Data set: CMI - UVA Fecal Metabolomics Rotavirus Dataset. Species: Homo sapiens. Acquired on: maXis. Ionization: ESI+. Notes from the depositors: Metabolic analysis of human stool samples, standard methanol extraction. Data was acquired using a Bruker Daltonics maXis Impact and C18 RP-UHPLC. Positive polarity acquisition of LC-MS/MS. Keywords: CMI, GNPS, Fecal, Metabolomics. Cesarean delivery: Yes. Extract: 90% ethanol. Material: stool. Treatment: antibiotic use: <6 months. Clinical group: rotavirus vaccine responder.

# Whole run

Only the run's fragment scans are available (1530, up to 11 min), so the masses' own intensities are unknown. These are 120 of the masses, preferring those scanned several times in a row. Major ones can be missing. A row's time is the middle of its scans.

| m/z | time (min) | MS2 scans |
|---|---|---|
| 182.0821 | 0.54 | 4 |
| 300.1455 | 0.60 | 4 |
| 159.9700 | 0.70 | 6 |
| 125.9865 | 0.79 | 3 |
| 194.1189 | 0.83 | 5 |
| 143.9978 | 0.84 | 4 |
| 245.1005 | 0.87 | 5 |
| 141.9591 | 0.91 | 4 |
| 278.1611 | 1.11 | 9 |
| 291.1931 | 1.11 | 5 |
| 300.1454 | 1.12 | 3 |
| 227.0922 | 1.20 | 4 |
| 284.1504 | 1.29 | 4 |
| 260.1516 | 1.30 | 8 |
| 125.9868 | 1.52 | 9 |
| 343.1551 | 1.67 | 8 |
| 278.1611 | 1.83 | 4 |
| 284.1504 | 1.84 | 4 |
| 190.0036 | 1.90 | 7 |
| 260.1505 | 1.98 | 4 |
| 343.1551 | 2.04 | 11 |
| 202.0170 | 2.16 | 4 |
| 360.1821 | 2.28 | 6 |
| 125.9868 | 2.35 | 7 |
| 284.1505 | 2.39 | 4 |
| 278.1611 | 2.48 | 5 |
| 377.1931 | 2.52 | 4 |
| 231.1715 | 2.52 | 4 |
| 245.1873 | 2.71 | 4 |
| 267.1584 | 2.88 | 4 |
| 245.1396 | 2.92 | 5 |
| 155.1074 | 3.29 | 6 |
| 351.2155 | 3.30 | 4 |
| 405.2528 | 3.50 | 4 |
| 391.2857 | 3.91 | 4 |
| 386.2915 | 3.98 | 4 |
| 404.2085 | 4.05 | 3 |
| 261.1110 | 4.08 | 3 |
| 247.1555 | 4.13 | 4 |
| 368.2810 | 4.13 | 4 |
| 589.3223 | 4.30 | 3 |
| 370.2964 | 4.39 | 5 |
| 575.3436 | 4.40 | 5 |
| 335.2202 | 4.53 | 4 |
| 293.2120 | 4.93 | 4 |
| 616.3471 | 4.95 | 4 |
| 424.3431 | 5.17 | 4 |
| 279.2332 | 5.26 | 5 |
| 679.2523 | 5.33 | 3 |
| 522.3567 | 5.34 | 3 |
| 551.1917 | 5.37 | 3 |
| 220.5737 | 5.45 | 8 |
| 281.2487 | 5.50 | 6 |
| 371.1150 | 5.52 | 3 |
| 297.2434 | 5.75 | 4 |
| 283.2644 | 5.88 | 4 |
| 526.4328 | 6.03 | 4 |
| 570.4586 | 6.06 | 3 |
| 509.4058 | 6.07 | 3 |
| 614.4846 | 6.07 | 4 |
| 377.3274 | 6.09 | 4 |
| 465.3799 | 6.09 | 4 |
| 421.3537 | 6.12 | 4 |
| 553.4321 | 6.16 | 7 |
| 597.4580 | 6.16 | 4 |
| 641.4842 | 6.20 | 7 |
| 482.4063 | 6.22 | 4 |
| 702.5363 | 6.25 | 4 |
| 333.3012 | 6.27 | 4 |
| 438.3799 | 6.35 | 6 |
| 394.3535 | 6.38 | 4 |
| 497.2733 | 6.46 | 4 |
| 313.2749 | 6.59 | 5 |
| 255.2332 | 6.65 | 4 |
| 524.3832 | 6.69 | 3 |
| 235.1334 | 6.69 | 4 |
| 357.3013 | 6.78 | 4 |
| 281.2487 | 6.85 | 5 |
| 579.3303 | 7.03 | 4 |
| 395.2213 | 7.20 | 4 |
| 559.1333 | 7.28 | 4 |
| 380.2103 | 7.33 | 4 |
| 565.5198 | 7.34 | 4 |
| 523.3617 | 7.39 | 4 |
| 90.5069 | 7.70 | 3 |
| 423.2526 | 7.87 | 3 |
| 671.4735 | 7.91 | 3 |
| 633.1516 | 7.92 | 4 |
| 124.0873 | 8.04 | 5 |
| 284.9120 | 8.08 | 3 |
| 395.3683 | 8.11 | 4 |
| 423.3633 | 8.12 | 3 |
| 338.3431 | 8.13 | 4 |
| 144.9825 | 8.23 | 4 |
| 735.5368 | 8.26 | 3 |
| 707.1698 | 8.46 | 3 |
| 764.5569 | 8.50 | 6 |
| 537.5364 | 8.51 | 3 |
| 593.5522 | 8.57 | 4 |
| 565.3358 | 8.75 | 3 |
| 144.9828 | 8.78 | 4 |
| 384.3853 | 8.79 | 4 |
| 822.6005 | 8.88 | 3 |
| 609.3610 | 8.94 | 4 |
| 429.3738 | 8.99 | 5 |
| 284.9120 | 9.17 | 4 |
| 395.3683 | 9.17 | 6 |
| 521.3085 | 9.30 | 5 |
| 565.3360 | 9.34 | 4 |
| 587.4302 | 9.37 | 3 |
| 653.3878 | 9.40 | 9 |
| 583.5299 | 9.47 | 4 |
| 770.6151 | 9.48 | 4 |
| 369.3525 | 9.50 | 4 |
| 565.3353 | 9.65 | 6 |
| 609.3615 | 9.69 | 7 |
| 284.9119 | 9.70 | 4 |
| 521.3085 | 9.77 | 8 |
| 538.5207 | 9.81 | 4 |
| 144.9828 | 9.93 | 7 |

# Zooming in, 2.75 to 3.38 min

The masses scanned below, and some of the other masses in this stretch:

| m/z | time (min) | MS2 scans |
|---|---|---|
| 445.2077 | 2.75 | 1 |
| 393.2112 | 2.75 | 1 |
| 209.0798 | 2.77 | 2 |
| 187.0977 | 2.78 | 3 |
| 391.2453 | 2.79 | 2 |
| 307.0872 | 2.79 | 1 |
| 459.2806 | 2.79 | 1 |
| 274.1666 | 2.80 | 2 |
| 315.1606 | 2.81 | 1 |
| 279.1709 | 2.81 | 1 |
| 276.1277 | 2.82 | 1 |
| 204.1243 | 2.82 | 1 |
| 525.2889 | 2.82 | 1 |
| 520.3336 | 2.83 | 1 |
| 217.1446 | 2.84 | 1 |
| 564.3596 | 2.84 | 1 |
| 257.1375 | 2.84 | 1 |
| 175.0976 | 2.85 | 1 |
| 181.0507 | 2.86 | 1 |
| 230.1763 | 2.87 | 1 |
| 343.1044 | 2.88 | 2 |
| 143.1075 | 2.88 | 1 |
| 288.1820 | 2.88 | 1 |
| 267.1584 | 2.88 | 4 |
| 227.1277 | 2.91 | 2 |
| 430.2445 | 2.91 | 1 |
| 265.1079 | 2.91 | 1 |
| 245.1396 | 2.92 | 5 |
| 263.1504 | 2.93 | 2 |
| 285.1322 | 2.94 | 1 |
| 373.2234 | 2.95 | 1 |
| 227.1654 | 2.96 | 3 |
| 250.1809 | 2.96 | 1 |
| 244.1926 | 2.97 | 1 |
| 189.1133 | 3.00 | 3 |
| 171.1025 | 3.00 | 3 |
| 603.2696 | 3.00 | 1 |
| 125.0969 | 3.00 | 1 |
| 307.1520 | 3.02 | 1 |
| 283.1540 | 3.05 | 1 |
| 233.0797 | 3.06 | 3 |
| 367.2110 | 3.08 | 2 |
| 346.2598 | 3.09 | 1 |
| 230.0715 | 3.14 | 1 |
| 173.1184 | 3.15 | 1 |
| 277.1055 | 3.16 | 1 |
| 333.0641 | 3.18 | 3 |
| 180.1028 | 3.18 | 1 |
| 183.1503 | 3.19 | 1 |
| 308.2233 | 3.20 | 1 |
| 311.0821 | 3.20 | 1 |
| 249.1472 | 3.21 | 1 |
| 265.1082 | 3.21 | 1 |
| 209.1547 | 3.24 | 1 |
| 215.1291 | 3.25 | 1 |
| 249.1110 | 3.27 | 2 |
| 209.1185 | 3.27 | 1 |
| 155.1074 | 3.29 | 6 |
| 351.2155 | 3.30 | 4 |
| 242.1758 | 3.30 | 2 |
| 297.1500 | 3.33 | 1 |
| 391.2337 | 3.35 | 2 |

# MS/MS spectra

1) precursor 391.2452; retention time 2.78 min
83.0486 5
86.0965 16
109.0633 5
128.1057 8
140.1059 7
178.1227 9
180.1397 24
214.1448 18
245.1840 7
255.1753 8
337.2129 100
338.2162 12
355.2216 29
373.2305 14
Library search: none. Formula: undetermined. Precursor loses 3 H2O to 337.2129. Low-mass fragments fit 86.0965 C5H12N+. Possible markers: 86.0965 (leucine or isoleucine immonium).

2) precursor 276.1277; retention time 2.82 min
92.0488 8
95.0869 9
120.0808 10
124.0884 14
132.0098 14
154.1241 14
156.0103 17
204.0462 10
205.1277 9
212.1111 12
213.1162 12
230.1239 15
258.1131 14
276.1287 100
Ion formula probably C12H22NO4S+. This spectrum alone may not be enough to confirm it.

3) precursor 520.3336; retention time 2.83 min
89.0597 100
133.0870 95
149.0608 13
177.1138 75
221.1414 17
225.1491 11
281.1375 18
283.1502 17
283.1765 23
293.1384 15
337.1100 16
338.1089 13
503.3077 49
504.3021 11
[M+NH4]+ of C22H46O12, probably undecaethylene glycol, OCCOCCOCCOCCOCCOCCOCCOCCOCCOCCOCCO. Confidence 0.83.
Chance of each structure for C22H46O12 [M+NH4]+:
  83% undecaethylene glycol, OCCOCCOCCOCCOCCOCCOCCOCCOCCOCCOCCO
  4% CCOC(O)COCCOCCOCCOCCOCCOCCOCCOCCOCCO
  13% not listed
Peaks:
  504.3021 C21H46NO12+ (loss of CH4)
  503.3077 C22H47O12+ (loss of NH3)
  283.1765 C12H27O7+ (*OCCOCCOCCOCCOCCOCCO)
  225.1491 C13H21O3+
  221.1414 C13H19NO2+•
  149.0608 C9H9O2+
  133.0870 C6H13O3+ (*CCOCCOCCO)
  89.0597 C4H9O2+ (*CCOCCO)

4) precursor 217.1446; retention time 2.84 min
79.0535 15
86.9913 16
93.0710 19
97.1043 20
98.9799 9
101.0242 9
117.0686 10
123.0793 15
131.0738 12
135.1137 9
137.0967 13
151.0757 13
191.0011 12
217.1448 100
Ion formula C11H21O4+; adduct and structure open. This scan alone may not settle the call.

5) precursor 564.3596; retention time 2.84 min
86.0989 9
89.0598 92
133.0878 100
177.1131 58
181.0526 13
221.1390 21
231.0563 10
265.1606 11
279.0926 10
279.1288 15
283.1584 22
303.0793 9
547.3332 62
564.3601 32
Ion formula C24H54NO13+; adduct and structure open. Confidence 1.00.
Peaks:
  564.3601 C24H54NO13+ precursor
  547.3332 C24H51O13+ (loss of NH3)
  283.1584 C18H21NO2+•
  265.1606 C19H21O+
  221.1390 C10H21O5+
  181.0526 C12H7NO+•
  177.1131 C8H17O4+
  89.0598 C4H9O2+

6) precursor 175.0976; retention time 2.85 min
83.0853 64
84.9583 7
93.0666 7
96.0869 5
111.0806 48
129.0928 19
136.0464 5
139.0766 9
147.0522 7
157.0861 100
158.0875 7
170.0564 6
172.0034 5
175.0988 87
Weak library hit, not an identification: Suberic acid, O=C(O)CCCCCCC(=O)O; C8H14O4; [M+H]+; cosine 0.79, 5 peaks. Tentative formulas, best first: C8H15O4+ 0.88. The first would be C8H14O4 as [M+H]+. Under C8H15O4+: assigned ions: 157.0861 C8H13O3+, 139.0766 C8H11O2+, 111.0806 C7H11O+, 83.0853 C6H11+. Precursor loses H2O to 157.0861, CH2O2 to 129.0928, CH2O2 + H2O to 111.0806.

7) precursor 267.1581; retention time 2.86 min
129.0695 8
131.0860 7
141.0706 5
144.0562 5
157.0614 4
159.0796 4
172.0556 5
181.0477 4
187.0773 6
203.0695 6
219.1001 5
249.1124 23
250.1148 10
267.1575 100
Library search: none. Formula: undetermined. Low-mass fragments fit 131.0860 C10H11+.

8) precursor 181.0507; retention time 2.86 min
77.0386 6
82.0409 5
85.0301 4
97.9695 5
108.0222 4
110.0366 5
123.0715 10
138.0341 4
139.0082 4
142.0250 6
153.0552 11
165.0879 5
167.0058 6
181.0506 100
Ion formula probably C9H9O4+.

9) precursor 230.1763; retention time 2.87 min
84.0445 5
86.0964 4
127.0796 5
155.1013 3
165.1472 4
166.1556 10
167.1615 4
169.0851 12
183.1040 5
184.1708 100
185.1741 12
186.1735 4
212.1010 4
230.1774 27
Ion C12H24NO3+, likely [M+H]+ of C12H23NO3; structure open. Confidence 0.83. Likely class: Carboxylic acids and derivatives.
Peaks:
  230.1774 C12H24NO3+ precursor
  184.1708 C11H22NO+ (loss of CH2O2)
  84.0445 C4H6NO+

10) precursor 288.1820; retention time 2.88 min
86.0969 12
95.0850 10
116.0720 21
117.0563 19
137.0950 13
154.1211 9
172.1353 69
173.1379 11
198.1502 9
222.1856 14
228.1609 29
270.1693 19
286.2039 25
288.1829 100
Ion formula C14H26NO5+; adduct and structure open. This scan alone may not settle the call.

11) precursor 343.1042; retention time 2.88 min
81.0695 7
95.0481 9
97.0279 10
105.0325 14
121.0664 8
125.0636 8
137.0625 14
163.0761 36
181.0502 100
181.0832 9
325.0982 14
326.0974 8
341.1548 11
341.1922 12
Ion C15H19O9+, likely [M+H]+ of C15H18O9; structure open. Confidence 0.78.
Peaks:
  181.0502 C9H9O4+
  163.0761 C10H11O2+
  97.0279 C5H5O2+
  81.0695 C6H9+

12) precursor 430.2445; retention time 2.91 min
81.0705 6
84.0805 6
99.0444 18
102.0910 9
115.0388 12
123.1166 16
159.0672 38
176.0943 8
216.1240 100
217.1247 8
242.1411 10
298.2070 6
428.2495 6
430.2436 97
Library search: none. Formula: undetermined. Low-mass fragments fit 123.1166 C9H15+, 115.0388 C5H7O3+, 99.0444 C5H7O2+, 84.0805 C5H10N+, 81.0705 C6H9+.

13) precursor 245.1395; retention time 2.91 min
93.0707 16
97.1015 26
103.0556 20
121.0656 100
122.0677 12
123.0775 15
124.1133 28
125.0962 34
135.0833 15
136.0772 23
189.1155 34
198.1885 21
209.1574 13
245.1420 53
Ion formula C12H21O5+; adduct and structure open. This scan alone may not settle the call.

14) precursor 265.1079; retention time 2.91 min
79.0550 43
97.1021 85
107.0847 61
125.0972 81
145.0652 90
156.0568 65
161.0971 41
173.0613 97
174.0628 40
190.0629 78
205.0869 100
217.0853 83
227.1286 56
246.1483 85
Ion formula probably C14H17O5+.

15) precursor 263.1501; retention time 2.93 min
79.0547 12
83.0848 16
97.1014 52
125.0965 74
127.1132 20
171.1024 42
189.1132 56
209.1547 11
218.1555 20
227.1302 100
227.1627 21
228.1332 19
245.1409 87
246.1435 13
Ion formula C12H23O6+; adduct and structure open. Another ion of the same compound would help confirm this.

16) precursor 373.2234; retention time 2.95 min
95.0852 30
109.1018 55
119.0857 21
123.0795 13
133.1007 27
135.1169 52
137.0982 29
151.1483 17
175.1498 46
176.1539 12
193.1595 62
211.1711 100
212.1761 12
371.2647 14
Ion formula C19H33O7+; adduct and structure open. Confidence 1.00.
Peaks:
  193.1595 C13H21O+
  151.1483 C11H19+
  135.1169 C10H15+
  133.1007 C10H13+
  119.0857 C9H11+
  109.1018 C8H13+
  95.0852 C7H11+

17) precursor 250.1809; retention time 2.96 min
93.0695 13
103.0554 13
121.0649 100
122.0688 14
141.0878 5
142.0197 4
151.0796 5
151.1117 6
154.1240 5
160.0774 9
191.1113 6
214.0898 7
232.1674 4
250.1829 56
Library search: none. Tentative formulas, best first: C15H24NO2+ 0.76. The first would be C15H23NO2 as [M+H]+. Under C15H24NO2+: assigned ions: 154.1240 C9H16NO+, 151.1117 C10H15O+, 121.0649 C8H9O+, 103.0554 C8H7+, 93.0695 C7H9+.

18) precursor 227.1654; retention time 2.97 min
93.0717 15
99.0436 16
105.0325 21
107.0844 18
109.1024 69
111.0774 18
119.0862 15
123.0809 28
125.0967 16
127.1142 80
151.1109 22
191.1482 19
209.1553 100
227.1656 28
Ion C13H23O3+, likely [M+H]+ of C13H22O3; structure open.

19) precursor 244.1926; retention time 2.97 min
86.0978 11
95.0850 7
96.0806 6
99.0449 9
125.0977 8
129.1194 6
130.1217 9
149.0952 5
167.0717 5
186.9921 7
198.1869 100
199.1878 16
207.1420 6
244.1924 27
Ion formula probably C13H26NO3+.

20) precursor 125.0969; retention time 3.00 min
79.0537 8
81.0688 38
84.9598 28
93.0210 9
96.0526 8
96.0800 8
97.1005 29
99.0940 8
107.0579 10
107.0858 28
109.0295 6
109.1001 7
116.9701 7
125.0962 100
Ion C8H13O+, likely [M+H]+ of C8H12O; structure open.

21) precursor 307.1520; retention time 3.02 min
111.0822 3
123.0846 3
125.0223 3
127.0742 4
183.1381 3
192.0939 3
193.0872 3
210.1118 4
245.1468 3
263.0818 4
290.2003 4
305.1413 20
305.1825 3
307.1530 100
Ion formula probably C15H24NaO5+. This scan alone may not settle the call.

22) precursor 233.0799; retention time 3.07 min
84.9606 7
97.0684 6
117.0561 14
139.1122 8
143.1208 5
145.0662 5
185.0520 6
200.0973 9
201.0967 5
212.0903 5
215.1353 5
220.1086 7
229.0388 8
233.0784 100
Ion formula probably C11H14NaO4+. This scan alone may not settle the call.

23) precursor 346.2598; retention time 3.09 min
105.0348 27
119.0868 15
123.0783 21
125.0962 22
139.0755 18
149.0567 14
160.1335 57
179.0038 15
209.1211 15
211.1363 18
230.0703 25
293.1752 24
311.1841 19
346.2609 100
Ion formula probably C18H36NO5+. This scan alone may not settle the call.

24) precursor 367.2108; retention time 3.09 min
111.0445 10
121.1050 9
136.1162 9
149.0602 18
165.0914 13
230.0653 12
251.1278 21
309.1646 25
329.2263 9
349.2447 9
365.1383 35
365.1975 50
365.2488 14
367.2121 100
Ion formula probably C18H32NaO6+. This scan alone may not settle the call.

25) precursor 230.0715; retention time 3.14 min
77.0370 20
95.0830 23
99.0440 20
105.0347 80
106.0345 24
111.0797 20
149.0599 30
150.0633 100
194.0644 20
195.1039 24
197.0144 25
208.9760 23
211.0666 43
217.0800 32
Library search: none. Formula: undetermined.

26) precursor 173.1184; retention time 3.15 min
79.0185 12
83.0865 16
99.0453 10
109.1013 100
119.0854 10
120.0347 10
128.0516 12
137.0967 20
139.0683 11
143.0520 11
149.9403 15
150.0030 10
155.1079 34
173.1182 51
Ion C9H17O3+, likely [M+H]+ of C9H16O3; structure open. Confidence 0.90.
Chance of each structure for C9H16O3 [M+H]+:
  21% Hexacyclonate, O=C(O)CC1(CO)CCCCC1
  7% 3-hydroxy-6-methyl-4-propan-2-yloxan-2-one, CC1CC(C(C)C)C(O)C(=O)O1
  4% CC(O)C1OC2(C)CCCC1O2
  68% not listed
Peaks:
  173.1182 C9H17O3+ precursor
  155.1079 C9H15O2+ (loss of H2O)
  137.0967 C9H13O+ (loss of 2 H2O)
  119.0854 C9H11+ (loss of 3 H2O)
  109.1013 C8H13+ (loss of CH2O2 + H2O)
  99.0453 C5H7O2+ (loss of C4H10O)
  83.0865 C6H11+ (loss of C3H6O3)
  79.0185 C5H3O+

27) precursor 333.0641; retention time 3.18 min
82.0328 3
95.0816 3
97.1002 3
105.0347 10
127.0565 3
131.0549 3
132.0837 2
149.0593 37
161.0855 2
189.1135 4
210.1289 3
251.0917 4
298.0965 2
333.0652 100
[M+Na]+ of C12H14N4O4S; best candidate, uncertain: Sulfadimethoxine, COc1cc(NS(=O)(=O)c2ccc(N)cc2)nc(OC)n1. Confidence 0.57. Likely class: Benzene and substituted derivatives. Another ion of the same compound would help confirm this.
Peaks:
  333.0652 C12H14N4NaO4S+ precursor
  251.0917 C12H12N4NaO+ (loss of H2O3S)
  189.1135 C10H13N4+
  149.0593 C9H9O2+
  105.0347 C7H5O+

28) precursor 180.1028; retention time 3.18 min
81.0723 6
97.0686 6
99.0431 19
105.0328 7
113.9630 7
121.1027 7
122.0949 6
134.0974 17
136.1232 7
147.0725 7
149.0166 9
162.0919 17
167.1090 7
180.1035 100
Ion formula C10H14NO2+; adduct and structure open.

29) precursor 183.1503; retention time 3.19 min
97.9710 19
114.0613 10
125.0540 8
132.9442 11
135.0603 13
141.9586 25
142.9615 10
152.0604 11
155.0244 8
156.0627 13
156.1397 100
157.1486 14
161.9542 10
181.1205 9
Ion formula probably C10H19N2O+. This scan alone may not settle the call.

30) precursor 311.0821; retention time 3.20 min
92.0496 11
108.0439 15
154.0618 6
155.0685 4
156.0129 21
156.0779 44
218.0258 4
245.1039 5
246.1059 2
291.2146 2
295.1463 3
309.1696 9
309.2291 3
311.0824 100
Appears at about the same time as scan 27, and the two masses fit one molecule, C12H14N4O4S, as [M+Na]+ there and [M+H]+ here. [M+H]+ of C12H14N4O4S, probably Sulfadimethoxine, COc1cc(NS(=O)(=O)c2ccc(N)cc2)nc(OC)n1. Confidence 0.76.
Chance of each structure for C12H14N4O4S [M+H]+:
  76% Sulfadimethoxine, COc1cc(NS(=O)(=O)c2ccc(N)cc2)nc(OC)n1
  9% sulphamoprine, COc1cc(OC)nc(NS(=O)(=O)c2ccc(N)cc2)n1
  5% Sulfadoxine, COc1ncnc(NS(=O)(=O)c2ccc(N)cc2)c1OC
  10% not listed
Peaks:
  311.0824 C12H15N4O4S+ precursor
  245.1039 C12H13N4O2+ (loss of H2O2S)
  156.0779 C6H10N3O2+ (*Nc1cc(OC)nc(OC)n1)
  154.0618 C6H8N3O2+ (*Nc1cc(OC)nc(OC)n1)
  108.0439 C6H6NO+
  92.0496 C6H6N+ (*c1ccc(N)cc1)

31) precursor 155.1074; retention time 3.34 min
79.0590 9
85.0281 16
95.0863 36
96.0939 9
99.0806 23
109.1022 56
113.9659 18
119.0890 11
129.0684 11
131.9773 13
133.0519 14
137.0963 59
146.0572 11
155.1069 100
Ion formula C9H15O2+; adduct and structure open. Confidence 1.00.
Chance of each structure for C9H14O2 [M+H]+:
  24% Octahydrocoumarin, trans-(-)-, O=C1CCC2CCCCC2O1
  7% 5-(3-methylbut-2-enyl)oxolan-2-one, CC(C)=CCC1CCC(=O)O1
  4% 5-(1-ethylcyclopropyl)oxolan-2-one, CCC1(C2CCC(=O)O2)CC1
  65% not listed
Peaks:
  155.1069 C9H15O2+ precursor
  137.0963 C9H13O+ (loss of H2O)
  109.1022 C8H13+ (loss of CH2O2)
  99.0806 C6H11O+ (loss of C3H4O)
  95.0863 C7H11+ (loss of C2H4O2)
  85.0281 C4H5O2+ (loss of C5H10)

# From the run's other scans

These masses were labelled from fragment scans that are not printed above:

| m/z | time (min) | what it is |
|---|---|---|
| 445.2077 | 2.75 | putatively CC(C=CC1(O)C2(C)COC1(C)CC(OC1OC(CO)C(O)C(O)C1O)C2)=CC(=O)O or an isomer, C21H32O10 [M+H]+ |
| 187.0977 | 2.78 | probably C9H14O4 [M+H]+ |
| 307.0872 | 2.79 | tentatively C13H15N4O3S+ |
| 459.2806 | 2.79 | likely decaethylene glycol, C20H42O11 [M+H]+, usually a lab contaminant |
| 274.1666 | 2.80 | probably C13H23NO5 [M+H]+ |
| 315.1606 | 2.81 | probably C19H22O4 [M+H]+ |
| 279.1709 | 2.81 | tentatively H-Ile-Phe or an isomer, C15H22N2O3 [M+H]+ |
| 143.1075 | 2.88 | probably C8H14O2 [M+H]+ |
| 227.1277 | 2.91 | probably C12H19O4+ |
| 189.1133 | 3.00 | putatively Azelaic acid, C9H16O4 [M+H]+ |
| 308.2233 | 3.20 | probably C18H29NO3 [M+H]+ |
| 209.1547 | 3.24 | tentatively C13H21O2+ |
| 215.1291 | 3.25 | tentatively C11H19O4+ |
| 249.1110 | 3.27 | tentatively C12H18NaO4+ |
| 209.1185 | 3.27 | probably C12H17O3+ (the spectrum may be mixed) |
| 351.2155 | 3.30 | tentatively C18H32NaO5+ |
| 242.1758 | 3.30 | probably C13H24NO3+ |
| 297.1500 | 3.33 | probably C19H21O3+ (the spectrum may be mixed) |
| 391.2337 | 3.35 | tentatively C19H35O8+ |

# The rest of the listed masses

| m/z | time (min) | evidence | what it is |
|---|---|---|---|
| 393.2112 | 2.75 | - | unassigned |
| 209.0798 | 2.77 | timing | probably [M+Na]+ of the molecule that gives 187.0977 (C9H14O4) |
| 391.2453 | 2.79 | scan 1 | unassigned |
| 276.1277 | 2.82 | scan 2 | tentatively C12H22NO4S+ |
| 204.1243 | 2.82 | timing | probably [M+NH4]+ of the molecule that gives 187.0977 (C9H14O4) |
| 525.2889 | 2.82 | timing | probably [M+Na]+ of the molecule that gives 520.3336 (likely undecaethylene glycol), usually a lab contaminant |
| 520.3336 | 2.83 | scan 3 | likely undecaethylene glycol, C22H46O12 [M+NH4]+, usually a lab contaminant |
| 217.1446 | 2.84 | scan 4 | probably C11H21O4+ |
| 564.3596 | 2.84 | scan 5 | C24H54NO13+ |
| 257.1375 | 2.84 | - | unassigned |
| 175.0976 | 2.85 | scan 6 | unassigned |
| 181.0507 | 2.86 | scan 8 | tentatively C9H9O4+ |
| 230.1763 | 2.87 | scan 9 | probably C12H23NO3 [M+H]+ |
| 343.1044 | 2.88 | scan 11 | probably C15H18O9 [M+H]+ |
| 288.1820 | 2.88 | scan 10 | probably C14H26NO5+ |
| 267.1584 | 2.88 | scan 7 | unassigned |
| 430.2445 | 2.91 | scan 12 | unassigned |
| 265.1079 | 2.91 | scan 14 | tentatively C14H17O5+ |
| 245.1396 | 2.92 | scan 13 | probably C12H21O5+ |
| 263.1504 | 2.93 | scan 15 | probably C12H23O6+ |
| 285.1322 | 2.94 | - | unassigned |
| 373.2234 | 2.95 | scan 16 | C19H33O7+ |
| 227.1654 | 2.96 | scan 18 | probably C13H22O3 [M+H]+ |
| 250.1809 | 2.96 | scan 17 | unassigned |
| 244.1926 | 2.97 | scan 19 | tentatively C13H26NO3+ |
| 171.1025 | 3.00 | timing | probably [M+H-H2O]+ of the molecule that gives 189.1133 (putatively Azelaic acid) |
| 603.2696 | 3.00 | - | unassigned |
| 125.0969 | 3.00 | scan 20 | probably C8H12O [M+H]+ |
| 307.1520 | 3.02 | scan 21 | tentatively C15H24NaO5+ |
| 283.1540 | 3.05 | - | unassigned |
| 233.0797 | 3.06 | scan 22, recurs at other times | tentatively C11H14NaO4+ (perhaps background, or a peak's tail) |
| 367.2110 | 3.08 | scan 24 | tentatively C18H32NaO6+ |
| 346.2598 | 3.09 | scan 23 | tentatively C18H36NO5+ |
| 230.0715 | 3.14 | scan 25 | unassigned |
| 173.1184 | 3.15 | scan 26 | probably C9H16O3 [M+H]+ |
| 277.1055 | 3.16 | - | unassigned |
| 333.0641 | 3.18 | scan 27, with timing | probably [M+Na]+ of the molecule that gives 311.0821 (likely Sulfadimethoxine), often an added standard |
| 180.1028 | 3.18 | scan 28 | probably C10H14NO2+ |
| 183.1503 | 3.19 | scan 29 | tentatively C10H19N2O+ |
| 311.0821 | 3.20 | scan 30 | likely Sulfadimethoxine, C12H14N4O4S [M+H]+, often an added standard |
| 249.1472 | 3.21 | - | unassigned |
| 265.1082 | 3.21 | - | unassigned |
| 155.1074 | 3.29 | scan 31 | C9H15O2+ |

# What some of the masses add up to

- At 2.78 min, 3 masses probably come from one molecule, C9H14O4: 187.0977 [M+H]+, 209.0798 [M+Na]+ and 204.1243 [M+NH4]+.
- At 2.83 min, 2 masses probably come from one molecule, likely undecaethylene glycol (C22H46O12), usually a lab contaminant: 520.3336 [M+NH4]+ and 525.2889 [M+Na]+.
- At 3.00 min, 2 masses probably come from one molecule, putatively Azelaic acid (C9H16O4): 189.1133 [M+H]+ and 171.1025 [M+H-H2O]+.
- At 3.20 min, 2 masses probably come from one molecule, likely Sulfadimethoxine (C12H14N4O4S), often an added standard: 311.0821 [M+H]+ and 333.0641 [M+Na]+.